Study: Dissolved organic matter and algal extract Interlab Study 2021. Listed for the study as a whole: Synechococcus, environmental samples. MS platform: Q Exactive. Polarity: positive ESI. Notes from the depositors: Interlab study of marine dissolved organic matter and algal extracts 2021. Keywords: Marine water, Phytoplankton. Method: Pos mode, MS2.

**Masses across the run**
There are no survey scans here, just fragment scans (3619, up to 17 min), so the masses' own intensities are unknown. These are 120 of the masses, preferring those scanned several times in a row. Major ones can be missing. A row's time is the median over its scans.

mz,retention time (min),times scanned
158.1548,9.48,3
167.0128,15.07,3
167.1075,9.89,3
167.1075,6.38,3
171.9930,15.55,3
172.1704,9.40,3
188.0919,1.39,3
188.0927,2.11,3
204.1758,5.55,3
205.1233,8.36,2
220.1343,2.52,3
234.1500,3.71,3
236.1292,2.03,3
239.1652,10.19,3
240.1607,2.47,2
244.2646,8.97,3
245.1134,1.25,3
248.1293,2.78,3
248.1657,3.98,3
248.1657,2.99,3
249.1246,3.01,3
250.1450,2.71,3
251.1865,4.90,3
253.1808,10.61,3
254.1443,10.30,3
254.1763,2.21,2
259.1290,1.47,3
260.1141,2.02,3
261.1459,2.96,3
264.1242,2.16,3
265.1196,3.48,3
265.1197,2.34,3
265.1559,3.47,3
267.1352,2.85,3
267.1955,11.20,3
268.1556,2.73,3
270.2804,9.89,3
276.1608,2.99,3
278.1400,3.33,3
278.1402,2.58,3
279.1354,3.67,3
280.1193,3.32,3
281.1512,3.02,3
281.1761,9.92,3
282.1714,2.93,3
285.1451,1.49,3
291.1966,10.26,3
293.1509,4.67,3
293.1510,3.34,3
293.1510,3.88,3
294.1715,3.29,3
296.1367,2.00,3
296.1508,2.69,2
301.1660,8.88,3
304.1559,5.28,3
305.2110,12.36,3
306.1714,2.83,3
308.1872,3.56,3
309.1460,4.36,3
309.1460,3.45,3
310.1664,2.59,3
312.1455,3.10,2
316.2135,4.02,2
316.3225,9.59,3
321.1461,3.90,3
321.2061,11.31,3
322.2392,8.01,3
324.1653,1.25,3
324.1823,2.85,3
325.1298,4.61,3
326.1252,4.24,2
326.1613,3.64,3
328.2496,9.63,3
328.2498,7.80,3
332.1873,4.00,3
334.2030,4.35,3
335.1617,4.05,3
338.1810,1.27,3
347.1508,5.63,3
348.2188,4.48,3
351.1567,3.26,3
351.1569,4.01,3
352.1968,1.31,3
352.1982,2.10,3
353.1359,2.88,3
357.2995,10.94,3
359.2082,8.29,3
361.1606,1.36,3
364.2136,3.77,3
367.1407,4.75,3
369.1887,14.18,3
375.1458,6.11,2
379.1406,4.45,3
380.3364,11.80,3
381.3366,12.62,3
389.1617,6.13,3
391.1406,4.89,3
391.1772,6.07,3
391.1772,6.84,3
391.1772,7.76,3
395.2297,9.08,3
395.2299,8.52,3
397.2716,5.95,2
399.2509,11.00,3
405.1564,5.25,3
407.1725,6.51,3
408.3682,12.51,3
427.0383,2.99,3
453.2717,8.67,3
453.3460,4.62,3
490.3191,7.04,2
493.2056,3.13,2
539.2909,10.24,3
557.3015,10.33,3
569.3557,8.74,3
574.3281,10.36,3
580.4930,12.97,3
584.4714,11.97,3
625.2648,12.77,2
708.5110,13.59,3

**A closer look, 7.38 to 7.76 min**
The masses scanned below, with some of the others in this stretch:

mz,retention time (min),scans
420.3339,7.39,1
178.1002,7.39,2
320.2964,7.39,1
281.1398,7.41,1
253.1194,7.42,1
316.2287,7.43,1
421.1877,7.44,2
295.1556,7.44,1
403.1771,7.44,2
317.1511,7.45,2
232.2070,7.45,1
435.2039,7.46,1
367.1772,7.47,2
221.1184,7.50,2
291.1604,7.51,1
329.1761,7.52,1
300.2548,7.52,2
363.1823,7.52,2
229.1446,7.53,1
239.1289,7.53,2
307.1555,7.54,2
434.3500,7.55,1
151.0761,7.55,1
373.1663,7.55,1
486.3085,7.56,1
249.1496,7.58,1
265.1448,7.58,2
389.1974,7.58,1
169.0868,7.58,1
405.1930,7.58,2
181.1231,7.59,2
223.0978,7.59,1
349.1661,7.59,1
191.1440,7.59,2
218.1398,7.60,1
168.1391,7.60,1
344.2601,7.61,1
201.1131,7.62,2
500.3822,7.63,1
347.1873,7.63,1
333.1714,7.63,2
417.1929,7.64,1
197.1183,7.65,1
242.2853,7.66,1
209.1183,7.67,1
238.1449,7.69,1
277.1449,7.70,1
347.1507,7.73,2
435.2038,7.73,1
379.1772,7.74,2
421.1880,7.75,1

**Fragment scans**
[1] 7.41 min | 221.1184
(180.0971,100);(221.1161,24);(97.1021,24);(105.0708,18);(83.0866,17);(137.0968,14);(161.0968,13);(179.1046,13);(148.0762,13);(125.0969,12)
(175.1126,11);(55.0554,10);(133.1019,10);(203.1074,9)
Composition C13H17O3+; not identified further. Confidence 1.00.
Peaks:
- 221.1161 C13H17O3+ precursor
- 203.1074 C13H15O2+ (H2O lost)
- 175.1126 C12H15O+ (CH2O2 lost)
- 161.0968 C11H13O+ (C2H4O2 lost)
- 137.0968 C9H13O+ (C4H4O2 lost)
- 125.0969 C8H13O+ (C5H4O2 lost)
- 105.0708 C8H9+
- 97.1021 C7H13+
- 83.0866 C6H11+
- 55.0554 C4H7+
Chance of each structure for C13H16O3 [M+H]+:
- 0.10 CC(=O)C=CC12OC1(C)C=CC(=O)C2(C)C
- 0.90 something else

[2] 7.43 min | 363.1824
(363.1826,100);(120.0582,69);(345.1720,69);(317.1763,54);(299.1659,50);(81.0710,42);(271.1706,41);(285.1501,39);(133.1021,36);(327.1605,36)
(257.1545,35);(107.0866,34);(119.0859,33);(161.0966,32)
Ion C20H27O6+, likely [M+H]+ of C20H26O6; structure open. Confidence 0.91.
Peaks:
- 363.1826 C20H27O6+ precursor
- 345.1720 C20H25O5+ (H2O lost)
- 327.1605 C20H23O4+ (2 H2O lost)
- 317.1763 C19H25O4+ (CH2O2 lost)
- 299.1659 C19H23O3+ (CH2O2 + H2O lost)
- 285.1501 C18H21O3+ (C2H6O3 lost)
- 271.1706 C18H23O2+ (C2H4O4 lost)
- 257.1545 C17H21O2+
- 161.0966 C11H13O+
- 120.0582 C8H8O+•
- 119.0859 C9H11+
- 107.0866 C8H11+
- 81.0710 C6H9+
Chance of each structure for C20H26O6 [M+H]+:
- 0.06 Nodosin, C=C1C(=O)C23CC1CC(O)C2C12COC(O)C1C(C)(C)CCC2OC3=O
- 0.04 CC1COC2CC34C5CC(C(C)(C)C)C36CC(=O)OC6OC4(C(=O)O5)C12
- 0.90 something else

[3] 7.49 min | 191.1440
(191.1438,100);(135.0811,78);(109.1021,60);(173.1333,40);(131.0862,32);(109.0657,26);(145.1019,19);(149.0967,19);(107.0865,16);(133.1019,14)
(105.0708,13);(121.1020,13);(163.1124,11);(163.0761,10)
Composition C13H19O+; not identified further. Confidence 1.00.
Peaks:
- 191.1438 C13H19O+ precursor
- 173.1333 C13H17+ (H2O lost)
- 163.1124 C11H15O+ (C2H4 lost)
- 149.0967 C10H13O+ (C3H6 lost)
- 145.1019 C11H13+ (C2H6O lost)
- 131.0862 C10H11+ (C3H8O lost)
- 109.1021 C8H13+ (C5H6O lost)
- 109.0657 C7H9O+ (C6H10 lost)
- 107.0865 C8H11+ (C5H8O lost)
- 105.0708 C8H9+ (C5H10O lost)

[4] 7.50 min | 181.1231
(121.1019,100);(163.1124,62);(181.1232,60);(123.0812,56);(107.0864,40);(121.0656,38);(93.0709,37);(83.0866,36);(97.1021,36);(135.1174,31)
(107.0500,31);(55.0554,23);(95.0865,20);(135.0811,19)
Composition C11H17O2+; not identified further. Confidence 1.00.
Peaks:
- 181.1232 C11H17O2+ precursor
- 163.1124 C11H15O+ (H2O lost)
- 135.1174 C10H15+ (CH2O2 lost)
- 121.0656 C8H9O+ (C3H8O lost)
- 107.0864 C8H11+ (C3H6O2 lost)
- 107.0500 C7H7O+ (C4H10O lost)
- 97.1021 C7H13+ (C4H4O2 lost)
- 95.0865 C7H11+ (C4H6O2 lost)
- 93.0709 C7H9+ (C4H8O2 lost)
- 83.0866 C6H11+ (C5H6O2 lost)
- 55.0554 C4H7+

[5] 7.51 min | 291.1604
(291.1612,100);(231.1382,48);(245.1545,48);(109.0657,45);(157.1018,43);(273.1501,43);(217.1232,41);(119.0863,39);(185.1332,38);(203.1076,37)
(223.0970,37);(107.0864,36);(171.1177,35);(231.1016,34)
Composition C17H23O4+; not identified further. Confidence 1.00.
Peaks:
- 291.1612 C17H23O4+ precursor
- 273.1501 C17H21O3+ (H2O lost)
- 245.1545 C16H21O2+ (CH2O2 lost)
- 231.1382 C15H19O2+ (C2H4O2 lost)
- 223.0970 C12H15O4+ (C5H8 lost)
- 217.1232 C14H17O2+ (C3H6O2 lost)
- 203.1076 C13H15O2+ (C4H8O2 lost)
- 185.1332 C14H17+
- 171.1177 C13H15+
- 157.1018 C12H13+
- 119.0863 C9H11+
- 109.0657 C7H9O+
- 107.0864 C8H11+

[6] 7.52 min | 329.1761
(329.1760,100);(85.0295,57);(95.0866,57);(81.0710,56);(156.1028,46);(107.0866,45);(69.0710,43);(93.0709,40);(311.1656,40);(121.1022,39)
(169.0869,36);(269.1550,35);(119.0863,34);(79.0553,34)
Composition C20H25O4+; not identified further. Confidence 1.00.
Peaks:
- 329.1760 C20H25O4+ precursor
- 311.1656 C20H23O3+ (H2O lost)
- 269.1550 C18H21O2+ (C2H4O2 lost)
- 169.0869 C9H13O3+
- 119.0863 C9H11+
- 107.0866 C8H11+
- 95.0866 C7H11+
- 93.0709 C7H9+
- 85.0295 C4H5O2+
- 81.0710 C6H9+
- 79.0553 C6H7+
- 69.0710 C5H9+

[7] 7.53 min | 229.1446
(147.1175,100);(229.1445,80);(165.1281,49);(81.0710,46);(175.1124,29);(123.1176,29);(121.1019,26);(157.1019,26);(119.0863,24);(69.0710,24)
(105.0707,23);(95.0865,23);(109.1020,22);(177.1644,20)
[M+H]+ of C12H20O4. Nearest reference: FA 12:2;O2; the fit is partial. The places of the oxygens and of any double bond are not determined. Compound class: fatty acid.
Peaks:
- 229.1445 C12H21O4+ precursor
- 175.1124 C12H15O+ (3 H2O lost)
- 165.1281 C11H17O+ (CH2O2 + H2O lost)
- 157.1019 C12H13+
- 147.1175 C11H15+
- 123.1176 C9H15+
- 119.0863 C9H11+
- 109.1020 C8H13+
- 105.0707 C8H9+
- 95.0865 C7H11+
- 81.0710 C6H9+
- 69.0710 C5H9+

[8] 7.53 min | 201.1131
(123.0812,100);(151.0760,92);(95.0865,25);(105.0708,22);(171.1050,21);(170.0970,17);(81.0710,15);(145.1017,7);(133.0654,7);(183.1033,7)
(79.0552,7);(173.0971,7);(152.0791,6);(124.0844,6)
Ion C10H17O4+, likely [M+H]+ of C10H16O4; structure open. Confidence 0.90.
Peaks:
- 183.1033 C10H15O3+ (H2O lost)
- 151.0760 C9H11O2+
- 133.0654 C9H9O+
- 105.0708 C8H9+
- 95.0865 C7H11+
- 81.0710 C6H9+
- 79.0552 C6H7+
Chance of each structure for C10H16O4 [M+H]+:
- 0.13 COC(=O)C1C(CC=O)CC(O)C1C
- 0.05 COC(=O)C1CC2CCC1C(O)C2O
- 0.04 2-(4-methoxycarbonylcyclohexyl)acetic acid, COC(=O)C1CCC(CC(=O)O)CC1
- 0.03 methyl 5-(5-oxooxolan-2-yl)pentanoate, COC(=O)CCCCC1CCC(=O)O1
- 0.75 something else

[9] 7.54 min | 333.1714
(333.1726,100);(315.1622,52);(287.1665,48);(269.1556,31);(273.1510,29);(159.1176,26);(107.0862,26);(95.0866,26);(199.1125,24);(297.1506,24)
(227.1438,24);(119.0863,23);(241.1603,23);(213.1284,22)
Composition C19H25O5+; not identified further. Confidence 1.00.
Peaks:
- 333.1726 C19H25O5+ precursor
- 315.1622 C19H23O4+ (H2O lost)
- 297.1506 C19H21O3+ (2 H2O lost)
- 287.1665 C18H23O3+ (CH2O2 lost)
- 273.1510 C17H21O3+ (C2H4O2 lost)
- 269.1556 C18H21O2+ (CH2O2 + H2O lost)
- 241.1603 C17H21O+ (C2H4O4 lost)
- 227.1438 C16H19O+
- 213.1284 C15H17O+
- 199.1125 C14H15O+
- 159.1176 C12H15+
- 119.0863 C9H11+
- 107.0862 C8H11+
- 95.0866 C7H11+

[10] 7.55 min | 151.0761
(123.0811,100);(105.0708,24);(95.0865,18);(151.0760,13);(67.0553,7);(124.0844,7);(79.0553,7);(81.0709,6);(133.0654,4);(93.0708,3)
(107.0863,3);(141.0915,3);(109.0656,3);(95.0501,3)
Composition C9H11O2+; not identified further. Confidence 1.00.
Peaks:
- 151.0760 C9H11O2+ precursor
- 105.0708 C8H9+ (CH2O2 lost)
- 95.0865 C7H11+ (C2O2 lost)
- 81.0709 C6H9+ (C3H2O2 lost)
- 79.0553 C6H7+ (C3H4O2 lost)
- 67.0553 C5H7+ (C4H4O2 lost)

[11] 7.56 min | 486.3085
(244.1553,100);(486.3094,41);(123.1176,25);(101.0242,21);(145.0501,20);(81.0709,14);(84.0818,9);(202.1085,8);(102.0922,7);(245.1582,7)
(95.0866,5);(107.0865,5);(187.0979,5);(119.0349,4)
Best ion formula, uncertain: C25H44NO8+. Confidence 0.73.
Peaks:
- 486.3094 C25H44NO8+ precursor
- 244.1553 C12H22NO4+
- 202.1085 C9H16NO4+
- 187.0979 C9H15O4+
- 145.0501 C6H9O4+
- 123.1176 C9H15+
- 119.0349 C4H7O4+
- 107.0865 C8H11+
- 102.0922 C5H12NO+
- 101.0242 C4H5O3+
- 95.0866 C7H11+
- 84.0818 C5H10N+
- 81.0709 C6H9+
Chance of each structure for C25H43NO8 [M+H]+:
- 0.11 CC(C)OC(=O)CCC(=O)OCCN1C(C)(C)CC(OC(=O)CCC(=O)OC(C)C)CC1(C)C (in silico)
- 0.89 something else

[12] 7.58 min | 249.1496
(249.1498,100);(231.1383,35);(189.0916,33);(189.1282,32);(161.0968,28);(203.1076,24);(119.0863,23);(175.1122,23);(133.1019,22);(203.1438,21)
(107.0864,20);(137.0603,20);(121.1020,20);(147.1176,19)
Ion C15H21O3+, likely [M+H]+ of C15H20O3; structure open. Confidence 0.82.
Peaks:
- 249.1498 C15H21O3+ precursor
- 231.1383 C15H19O2+ (H2O lost)
- 203.1438 C14H19O+ (CH2O2 lost)
- 203.1076 C13H15O2+ (C2H6O lost)
- 189.1282 C13H17O+ (C2H4O2 lost)
- 189.0916 C12H13O2+ (C3H8O lost)
- 175.1122 C12H15O+ (C3H6O2 lost)
- 161.0968 C11H13O+ (C4H8O2 lost)
- 147.1176 C11H15+
- 137.0603 C8H9O2+
- 119.0863 C9H11+
- 107.0864 C8H11+

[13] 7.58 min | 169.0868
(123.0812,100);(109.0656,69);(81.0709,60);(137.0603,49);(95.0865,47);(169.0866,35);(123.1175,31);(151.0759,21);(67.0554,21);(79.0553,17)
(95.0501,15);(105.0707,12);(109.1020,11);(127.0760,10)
Composition C9H13O3+; not identified further. Confidence 1.00.
Peaks:
- 169.0866 C9H13O3+ precursor
- 151.0759 C9H11O2+ (H2O lost)
- 137.0603 C8H9O2+ (CH4O lost)
- 127.0760 C7H11O2+ (C2H2O lost)
- 109.0656 C7H9O+ (C2H4O2 lost)
- 105.0707 C8H9+ (CH2O2 + H2O lost)
- 95.0865 C7H11+ (C2H2O3 lost)
- 95.0501 C6H7O+ (C3H6O2 lost)
- 81.0709 C6H9+ (C3H4O3 lost)
- 79.0553 C6H7+ (C3H6O3 lost)
- 67.0554 C5H7+

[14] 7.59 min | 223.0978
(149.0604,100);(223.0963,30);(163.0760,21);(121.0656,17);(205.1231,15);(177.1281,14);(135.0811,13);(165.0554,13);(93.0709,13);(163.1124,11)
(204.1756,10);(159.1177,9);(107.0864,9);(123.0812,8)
Composition C12H15O4+; not identified further. Confidence 1.00.
Peaks:
- 223.0963 C12H15O4+ precursor
- 165.0554 C9H9O3+ (C3H6O lost)
- 163.0760 C10H11O2+ (C2H4O2 lost)
- 149.0604 C9H9O2+ (C3H6O2 lost)
- 121.0656 C8H9O+
- 107.0864 C8H11+
- 93.0709 C7H9+

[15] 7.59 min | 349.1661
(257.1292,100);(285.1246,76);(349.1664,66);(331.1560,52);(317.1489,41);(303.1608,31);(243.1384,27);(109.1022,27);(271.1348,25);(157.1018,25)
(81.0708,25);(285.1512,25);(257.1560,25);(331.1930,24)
Ion C19H25O6+, likely [M+H]+ of C19H24O6; structure open. Confidence 0.78.
Peaks:
- 349.1664 C19H25O6+ precursor
- 331.1560 C19H23O5+ (H2O lost)
- 303.1608 C18H23O4+ (CH2O2 lost)
- 285.1512 C18H21O3+ (CH2O2 + H2O lost)
- 271.1348 C17H19O3+ (C2H6O3 lost)
- 257.1560 C17H21O2+ (C2H4O4 lost)
- 243.1384 C16H19O2+
- 157.1018 C12H13+
- 109.1022 C8H13+
- 81.0708 C6H9+

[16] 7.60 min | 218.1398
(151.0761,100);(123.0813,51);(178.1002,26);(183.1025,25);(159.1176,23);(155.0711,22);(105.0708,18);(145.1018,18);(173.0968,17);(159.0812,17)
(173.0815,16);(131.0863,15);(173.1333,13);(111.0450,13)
Elutes with scan 8, and the two masses fit one molecule, C10H16O4, as [M+H]+ there and [M+NH4]+ here. The ion is then C10H20NO4+.
Peaks:
- 183.1025 C10H15O3+ (H2O + NH3 lost)
- 173.0815 C8H13O4+ (C2H7N lost)
- 155.0711 C8H11O3+
- 151.0761 C9H11O2+
- 111.0450 C6H7O2+
- 105.0708 C8H9+

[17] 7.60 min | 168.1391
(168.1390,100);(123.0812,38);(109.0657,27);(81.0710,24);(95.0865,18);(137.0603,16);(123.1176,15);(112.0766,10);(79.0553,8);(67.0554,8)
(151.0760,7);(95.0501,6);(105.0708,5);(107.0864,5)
Composition C10H18NO+; not identified further. Confidence 1.00.
Peaks:
- 168.1390 C10H18NO+ precursor
- 123.1176 C9H15+ (CH3NO lost)
- 112.0766 C6H10NO+ (C4H8 lost)
- 109.0657 C7H9O+ (C3H9N lost)
- 107.0864 C8H11+ (C2H7NO lost)
- 105.0708 C8H9+
- 95.0865 C7H11+ (C3H7NO lost)
- 95.0501 C6H7O+ (C4H11N lost)
- 81.0710 C6H9+ (C4H9NO lost)
- 79.0553 C6H7+ (C4H11NO lost)
- 67.0554 C5H7+

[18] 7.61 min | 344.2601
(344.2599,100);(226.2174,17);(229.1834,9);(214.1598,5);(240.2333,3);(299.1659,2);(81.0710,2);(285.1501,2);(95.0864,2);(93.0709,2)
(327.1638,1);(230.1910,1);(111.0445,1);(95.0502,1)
Ion C22H34NO2+, likely [M+H]+ of C22H33NO2; structure open. Confidence 0.72.
Peaks:
- 344.2599 C22H34NO2+ precursor
- 240.2333 C15H30NO+
- 230.1910 C16H24N+
- 229.1834 C16H23N+•
- 226.2174 C14H28NO+
- 214.1598 C15H20N+
- 111.0445 C6H7O2+
- 95.0864 C7H11+
- 95.0502 C6H7O+
- 93.0709 C7H9+
- 81.0710 C6H9+

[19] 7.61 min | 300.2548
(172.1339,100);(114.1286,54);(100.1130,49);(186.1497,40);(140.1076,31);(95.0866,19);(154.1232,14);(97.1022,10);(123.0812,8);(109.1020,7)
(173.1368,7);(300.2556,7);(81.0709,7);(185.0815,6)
Best ion formula, uncertain: C17H34NO3+. Confidence 0.82.
Peaks:
- 300.2556 C17H34NO3+ precursor
- 186.1497 C10H20NO2+
- 172.1339 C9H18NO2+
- 154.1232 C9H16NO+
- 140.1076 C8H14NO+
- 114.1286 C7H16N+
- 109.1020 C8H13+
- 100.1130 C6H14N+
- 97.1022 C7H13+
- 95.0866 C7H11+
- 81.0709 C6H9+

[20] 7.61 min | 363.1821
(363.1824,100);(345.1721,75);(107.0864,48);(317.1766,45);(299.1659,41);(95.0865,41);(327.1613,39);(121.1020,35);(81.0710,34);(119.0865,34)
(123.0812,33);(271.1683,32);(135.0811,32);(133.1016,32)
Ion C20H27O6+, likely [M+H]+ of C20H26O6; structure open. Confidence 0.91.
Peaks:
- 363.1824 C20H27O6+ precursor
- 345.1721 C20H25O5+ (H2O lost)
- 327.1613 C20H23O4+ (2 H2O lost)
- 317.1766 C19H25O4+ (CH2O2 lost)
- 299.1659 C19H23O3+ (CH2O2 + H2O lost)
- 119.0865 C9H11+
- 107.0864 C8H11+
- 95.0865 C7H11+
- 81.0710 C6H9+

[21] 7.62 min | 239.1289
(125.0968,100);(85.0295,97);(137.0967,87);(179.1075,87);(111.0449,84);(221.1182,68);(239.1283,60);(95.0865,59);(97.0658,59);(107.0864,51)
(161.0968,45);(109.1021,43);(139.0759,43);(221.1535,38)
Ion C13H19O4+, likely [M+H]+ of C13H18O4; structure open. Confidence 0.96.
Peaks:
- 239.1283 C13H19O4+ precursor
- 221.1182 C13H17O3+ (H2O lost)
- 179.1075 C11H15O2+ (C2H4O2 lost)
- 161.0968 C11H13O+ (C2H6O3 lost)
- 139.0759 C8H11O2+
- 137.0967 C9H13O+
- 125.0968 C8H13O+
- 111.0449 C6H7O2+
- 109.1021 C8H13+
- 107.0864 C8H11+
- 97.0658 C6H9O+
- 95.0865 C7H11+
- 85.0295 C4H5O2+

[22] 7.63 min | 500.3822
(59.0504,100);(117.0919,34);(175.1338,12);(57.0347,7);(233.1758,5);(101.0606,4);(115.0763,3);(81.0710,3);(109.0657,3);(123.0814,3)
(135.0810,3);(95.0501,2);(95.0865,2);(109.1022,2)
[M+NH4]+ of C24H50O9; best candidate, uncertain: PPG (8), CC(O)COC(C)COC(C)COC(C)COC(C)COC(C)COC(C)COC(C)CO. Confidence 0.57.
Peaks:
- 233.1758 C12H25O4+
- 175.1338 C9H19O3+
- 117.0919 C6H13O2+
- 101.0606 C5H9O2+
- 59.0504 C3H7O+
- 57.0347 C3H5O+
Chance of each structure for C24H50O9 [M+NH4]+:
- 0.57 PPG (8), CC(O)COC(C)COC(C)COC(C)COC(C)COC(C)COC(C)COC(C)CO
- 0.08 CC(O)COC(C)COC(C)COC(C)COCC(C)OCC(C)OCC(C)OCC(C)O
- 0.35 something else

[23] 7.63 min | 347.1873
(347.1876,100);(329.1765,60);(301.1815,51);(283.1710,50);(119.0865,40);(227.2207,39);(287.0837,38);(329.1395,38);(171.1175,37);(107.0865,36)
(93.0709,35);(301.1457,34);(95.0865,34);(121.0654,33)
Composition C20H27O5+; not identified further. Confidence 1.00.
Peaks:
- 347.1876 C20H27O5+ precursor
- 329.1765 C20H25O4+ (H2O lost)
- 301.1815 C19H25O3+ (CH2O2 lost)
- 301.1457 C18H21O4+ (C2H6O lost)
- 283.1710 C19H23O2+ (CH2O2 + H2O lost)
- 171.1175 C13H15+
- 121.0654 C8H9O+
- 119.0865 C9H11+
- 107.0865 C8H11+
- 95.0865 C7H11+
- 93.0709 C7H9+

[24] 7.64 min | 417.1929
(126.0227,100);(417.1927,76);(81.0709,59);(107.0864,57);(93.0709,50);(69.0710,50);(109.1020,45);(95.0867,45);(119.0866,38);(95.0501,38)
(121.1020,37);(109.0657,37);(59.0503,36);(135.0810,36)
Ion C23H29O7+, likely [M+H]+ of C23H28O7; structure open. Confidence 0.76.
Peaks:
- 417.1927 C23H29O7+ precursor
- 119.0866 C9H11+
- 109.1020 C8H13+
- 109.0657 C7H9O+
- 107.0864 C8H11+
- 95.0867 C7H11+
- 95.0501 C6H7O+
- 93.0709 C7H9+
- 81.0709 C6H9+
- 69.0710 C5H9+
- 59.0503 C3H7O+

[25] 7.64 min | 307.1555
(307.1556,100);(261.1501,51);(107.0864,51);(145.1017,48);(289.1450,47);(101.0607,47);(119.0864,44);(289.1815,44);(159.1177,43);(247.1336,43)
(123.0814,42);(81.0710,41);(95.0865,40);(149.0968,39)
Ion C17H23O5+, likely [M+H]+ of C17H22O5; structure open. Confidence 0.78.
Peaks:
- 307.1556 C17H23O5+ precursor
- 289.1450 C17H21O4+ (H2O lost)
- 261.1501 C16H21O3+ (CH2O2 lost)
- 247.1336 C15H19O3+ (C2H4O2 lost)
- 159.1177 C12H15+
- 149.0968 C10H13O+
- 145.1017 C11H13+
- 119.0864 C9H11+
- 107.0864 C8H11+
- 101.0607 C5H9O2+
- 95.0865 C7H11+
- 81.0710 C6H9+

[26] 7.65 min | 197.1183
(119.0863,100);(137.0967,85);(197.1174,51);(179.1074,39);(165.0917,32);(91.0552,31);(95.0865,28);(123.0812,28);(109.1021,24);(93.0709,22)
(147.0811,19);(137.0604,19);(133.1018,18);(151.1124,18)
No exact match. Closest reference: Methyl jasmonate, CCC=CCC1C(=O)CCC1CC(=O)OC ([M+H]+ 225.1485), shifted by -28.0313 (-C2H4). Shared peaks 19, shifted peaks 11. Likely C11H16O3, observed as [M+H]+. Treat the relationship as a lead only.
Peaks:
- 197.1174 C11H17O3+ precursor
- 179.1074 C11H15O2+ (H2O lost)
- 165.0917 C10H13O2+ (CH4O lost)
- 151.1124 C10H15O+ (CH2O2 lost)
- 147.0811 C10H11O+
- 137.0967 C9H13O+ (C2H4O2 lost)
- 137.0604 C8H9O2+ (C3H8O lost)
- 119.0863 C9H11+ (C2H6O3 lost)
- 109.1021 C8H13+ (C3H4O3 lost)
- 95.0865 C7H11+
- 93.0709 C7H9+
- 91.0552 C7H7+

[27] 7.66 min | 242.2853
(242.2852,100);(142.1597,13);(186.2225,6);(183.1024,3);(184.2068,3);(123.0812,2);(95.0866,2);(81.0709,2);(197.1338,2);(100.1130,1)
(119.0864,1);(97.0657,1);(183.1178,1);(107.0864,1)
Tentatively Tetrabutylammonium, CCCC[N+](CCCC)(CCCC)CCCC or a related isomer (C16H36N, [M]+). Confidence 0.65. Class: Organonitrogen compounds.
Peaks:
- 242.2852 C16H36N+ precursor
- 186.2225 C12H28N+ (C4H8 lost)
- 184.2068 C12H26N+ (C4H10 lost)
- 142.1597 C9H20N+
- 100.1130 C6H14N+
Chance of each structure for C16H36N [M]+:
- 0.18 Tetrabutylammonium, CCCC[N+](CCCC)(CCCC)CCCC
- 0.82 something else

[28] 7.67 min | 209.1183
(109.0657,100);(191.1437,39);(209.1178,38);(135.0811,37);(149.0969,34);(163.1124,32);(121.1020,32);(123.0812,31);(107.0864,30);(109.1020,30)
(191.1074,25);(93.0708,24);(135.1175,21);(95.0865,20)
Composition C12H17O3+; not identified further. Confidence 0.99.
Peaks:
- 209.1178 C12H17O3+ precursor
- 191.1074 C12H15O2+ (H2O lost)
- 163.1124 C11H15O+ (CH2O2 lost)
- 149.0969 C10H13O+ (C2H4O2 lost)
- 135.1175 C10H15+ (C2H2O3 lost)
- 109.1020 C8H13+
- 109.0657 C7H9O+
- 107.0864 C8H11+
- 95.0865 C7H11+
- 93.0708 C7H9+

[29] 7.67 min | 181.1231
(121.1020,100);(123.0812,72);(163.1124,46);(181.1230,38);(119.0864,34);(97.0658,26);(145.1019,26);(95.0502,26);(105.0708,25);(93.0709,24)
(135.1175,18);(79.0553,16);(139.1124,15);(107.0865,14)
Composition C11H17O2+; not identified further. Confidence 1.00.
Peaks:
- 181.1230 C11H17O2+ precursor
- 163.1124 C11H15O+ (H2O lost)
- 145.1019 C11H13+ (2 H2O lost)
- 139.1124 C9H15O+ (C2H2O lost)
- 135.1175 C10H15+ (CH2O2 lost)
- 119.0864 C9H11+ (C2H6O2 lost)
- 107.0865 C8H11+ (C3H6O2 lost)
- 105.0708 C8H9+ (C3H8O2 lost)
- 97.0658 C6H9O+ (C5H8O lost)
- 95.0502 C6H7O+ (C5H10O lost)
- 93.0709 C7H9+ (C4H8O2 lost)
- 79.0553 C6H7+

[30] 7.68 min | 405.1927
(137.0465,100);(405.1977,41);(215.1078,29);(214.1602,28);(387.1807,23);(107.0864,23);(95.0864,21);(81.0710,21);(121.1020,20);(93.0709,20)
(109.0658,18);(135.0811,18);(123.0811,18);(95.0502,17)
Ion C22H29O7+, likely [M+H]+ of C22H28O7; structure open. Confidence 0.71.
Peaks:
- 405.1977 C22H29O7+ precursor
- 387.1807 C22H27O6+ (H2O lost)
- 215.1078 C14H15O2+
- 109.0658 C7H9O+
- 107.0864 C8H11+
- 95.0864 C7H11+
- 95.0502 C6H7O+
- 93.0709 C7H9+
- 81.0710 C6H9+

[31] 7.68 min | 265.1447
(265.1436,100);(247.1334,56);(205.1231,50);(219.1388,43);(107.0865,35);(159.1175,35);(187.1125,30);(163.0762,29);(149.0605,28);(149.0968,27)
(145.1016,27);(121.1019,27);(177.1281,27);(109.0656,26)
Composition C15H21O4+; not identified further. Confidence 1.00.
Peaks:
- 265.1436 C15H21O4+ precursor
- 247.1334 C15H19O3+ (H2O lost)
- 219.1388 C14H19O2+ (CH2O2 lost)
- 205.1231 C13H17O2+ (C2H4O2 lost)
- 187.1125 C13H15O+ (C2H6O3 lost)
- 177.1281 C12H17O+ (C3H4O3 lost)
- 163.0762 C10H11O2+
- 159.1175 C12H15+
- 149.0968 C10H13O+
- 149.0605 C9H9O2+
- 145.1016 C11H13+
- 109.0656 C7H9O+
- 107.0865 C8H11+

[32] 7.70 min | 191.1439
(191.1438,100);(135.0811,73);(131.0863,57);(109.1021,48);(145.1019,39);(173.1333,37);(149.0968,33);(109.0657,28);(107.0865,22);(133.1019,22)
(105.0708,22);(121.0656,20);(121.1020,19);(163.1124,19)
Composition C13H19O+; not identified further. Confidence 1.00.
Peaks:
- 191.1438 C13H19O+ precursor
- 173.1333 C13H17+ (H2O lost)
- 163.1124 C11H15O+ (C2H4 lost)
- 149.0968 C10H13O+ (C3H6 lost)
- 145.1019 C11H13+ (C2H6O lost)
- 131.0863 C10H11+ (C3H8O lost)
- 121.0656 C8H9O+ (C5H10 lost)
- 109.1021 C8H13+ (C5H6O lost)
- 109.0657 C7H9O+ (C6H10 lost)
- 107.0865 C8H11+ (C5H8O lost)
- 105.0708 C8H9+ (C5H10O lost)

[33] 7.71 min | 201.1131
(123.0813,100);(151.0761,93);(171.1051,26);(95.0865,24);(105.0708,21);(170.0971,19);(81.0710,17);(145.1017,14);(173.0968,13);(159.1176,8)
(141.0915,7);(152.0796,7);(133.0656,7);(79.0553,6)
Ion C10H17O4+, likely [M+H]+ of C10H16O4; structure open. Confidence 0.89.
Peaks:
- 151.0761 C9H11O2+
- 141.0915 C8H13O2+ (C2H4O2 lost)
- 133.0656 C9H9O+
- 105.0708 C8H9+
- 95.0865 C7H11+
- 81.0710 C6H9+
- 79.0553 C6H7+
Chance of each structure for C10H16O4 [M+H]+:
- 0.13 COC(=O)C1C(CC=O)CC(O)C1C
- 0.05 COC(=O)C1CC2CCC1C(O)C2O
- 0.04 2-(4-methoxycarbonylcyclohexyl)acetic acid, COC(=O)C1CCC(CC(=O)O)CC1
- 0.03 methyl 5-(5-oxooxolan-2-yl)pentanoate, COC(=O)CCCCC1CCC(=O)O1
- 0.75 something else

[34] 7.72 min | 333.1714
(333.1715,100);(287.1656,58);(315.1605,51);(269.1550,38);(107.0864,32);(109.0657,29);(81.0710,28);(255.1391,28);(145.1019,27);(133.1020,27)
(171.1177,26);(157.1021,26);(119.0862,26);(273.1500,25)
Composition C19H25O5+; not identified further. Confidence 1.00.
Peaks:
- 333.1715 C19H25O5+ precursor
- 315.1605 C19H23O4+ (H2O lost)
- 287.1656 C18H23O3+ (CH2O2 lost)
- 273.1500 C17H21O3+ (C2H4O2 lost)
- 269.1550 C18H21O2+ (CH2O2 + H2O lost)
- 255.1391 C17H19O2+ (C2H6O3 lost)
- 171.1177 C13H15+
- 157.1021 C12H13+
- 145.1019 C11H13+
- 119.0862 C9H11+
- 109.0657 C7H9O+
- 107.0864 C8H11+
- 81.0710 C6H9+

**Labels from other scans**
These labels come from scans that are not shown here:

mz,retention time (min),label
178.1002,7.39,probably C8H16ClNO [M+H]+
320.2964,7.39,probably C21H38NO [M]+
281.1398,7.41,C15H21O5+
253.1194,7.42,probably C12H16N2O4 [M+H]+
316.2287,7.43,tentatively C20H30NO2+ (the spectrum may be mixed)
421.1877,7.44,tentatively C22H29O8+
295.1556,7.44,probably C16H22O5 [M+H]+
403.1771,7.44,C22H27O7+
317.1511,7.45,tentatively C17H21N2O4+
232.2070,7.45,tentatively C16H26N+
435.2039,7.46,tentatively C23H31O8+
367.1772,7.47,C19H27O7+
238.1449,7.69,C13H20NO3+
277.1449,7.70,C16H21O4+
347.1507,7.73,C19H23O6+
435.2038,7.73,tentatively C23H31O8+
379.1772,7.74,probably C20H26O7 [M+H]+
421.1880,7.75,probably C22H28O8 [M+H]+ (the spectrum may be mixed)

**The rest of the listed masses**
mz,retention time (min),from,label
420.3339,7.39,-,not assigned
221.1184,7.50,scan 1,C13H17O3+
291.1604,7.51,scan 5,C17H23O4+
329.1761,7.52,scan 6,C20H25O4+
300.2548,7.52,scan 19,tentatively C17H34NO3+
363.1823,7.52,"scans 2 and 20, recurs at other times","probably C20H26O6 [M+H]+ (perhaps background, or a peak's tail)"
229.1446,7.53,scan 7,"tentatively FA 12:2;O2 or an isomer, C12H20O4 [M+H]+"
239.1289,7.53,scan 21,probably C13H18O4 [M+H]+
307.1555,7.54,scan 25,probably C17H22O5 [M+H]+
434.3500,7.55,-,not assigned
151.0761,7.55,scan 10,C9H11O2+
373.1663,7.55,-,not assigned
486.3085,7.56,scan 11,tentatively C25H44NO8+
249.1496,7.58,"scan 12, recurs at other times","probably C15H20O3 [M+H]+ (perhaps background, or a peak's tail)"
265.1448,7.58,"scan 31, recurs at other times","C15H21O4+ (perhaps background, or a peak's tail)"
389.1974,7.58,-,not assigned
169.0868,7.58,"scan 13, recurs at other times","C9H13O3+ (perhaps background, or a peak's tail)"
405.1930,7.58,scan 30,probably C22H28O7 [M+H]+
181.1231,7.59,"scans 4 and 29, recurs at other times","C11H17O2+ (perhaps background, or a peak's tail)"
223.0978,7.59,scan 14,C12H15O4+
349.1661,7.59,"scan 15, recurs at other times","probably C19H24O6 [M+H]+ (perhaps background, or a peak's tail)"
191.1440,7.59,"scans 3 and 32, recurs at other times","C13H19O+ (perhaps background, or a peak's tail)"
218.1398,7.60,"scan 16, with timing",probably [M+NH4]+ of the molecule that gives 201.1131 (C10H16O4)
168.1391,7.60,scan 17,C10H18NO+
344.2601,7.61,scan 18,probably C22H33NO2 [M+H]+
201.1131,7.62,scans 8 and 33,probably C10H16O4 [M+H]+
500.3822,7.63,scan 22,"tentatively PPG (8), C24H50O9 [M+NH4]+, usually a lab contaminant"
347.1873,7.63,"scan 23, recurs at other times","C20H27O5+ (perhaps background, or a peak's tail)"
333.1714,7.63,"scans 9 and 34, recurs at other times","C19H25O5+ (perhaps background, or a peak's tail)"
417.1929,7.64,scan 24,probably C23H28O7 [M+H]+
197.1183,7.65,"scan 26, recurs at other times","probably C11H16O3 [M+H]+ (perhaps background, or a peak's tail)"
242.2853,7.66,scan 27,"tentatively Tetrabutylammonium or an isomer, C16H36N [M]+, usually a lab contaminant"
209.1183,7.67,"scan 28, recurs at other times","C12H17O3+ (perhaps background, or a peak's tail)"

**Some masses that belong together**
- At 7.62 min, 2 masses probably come from one molecule, C10H16O4: 201.1131 [M+H]+ and 218.1398 [M+NH4]+.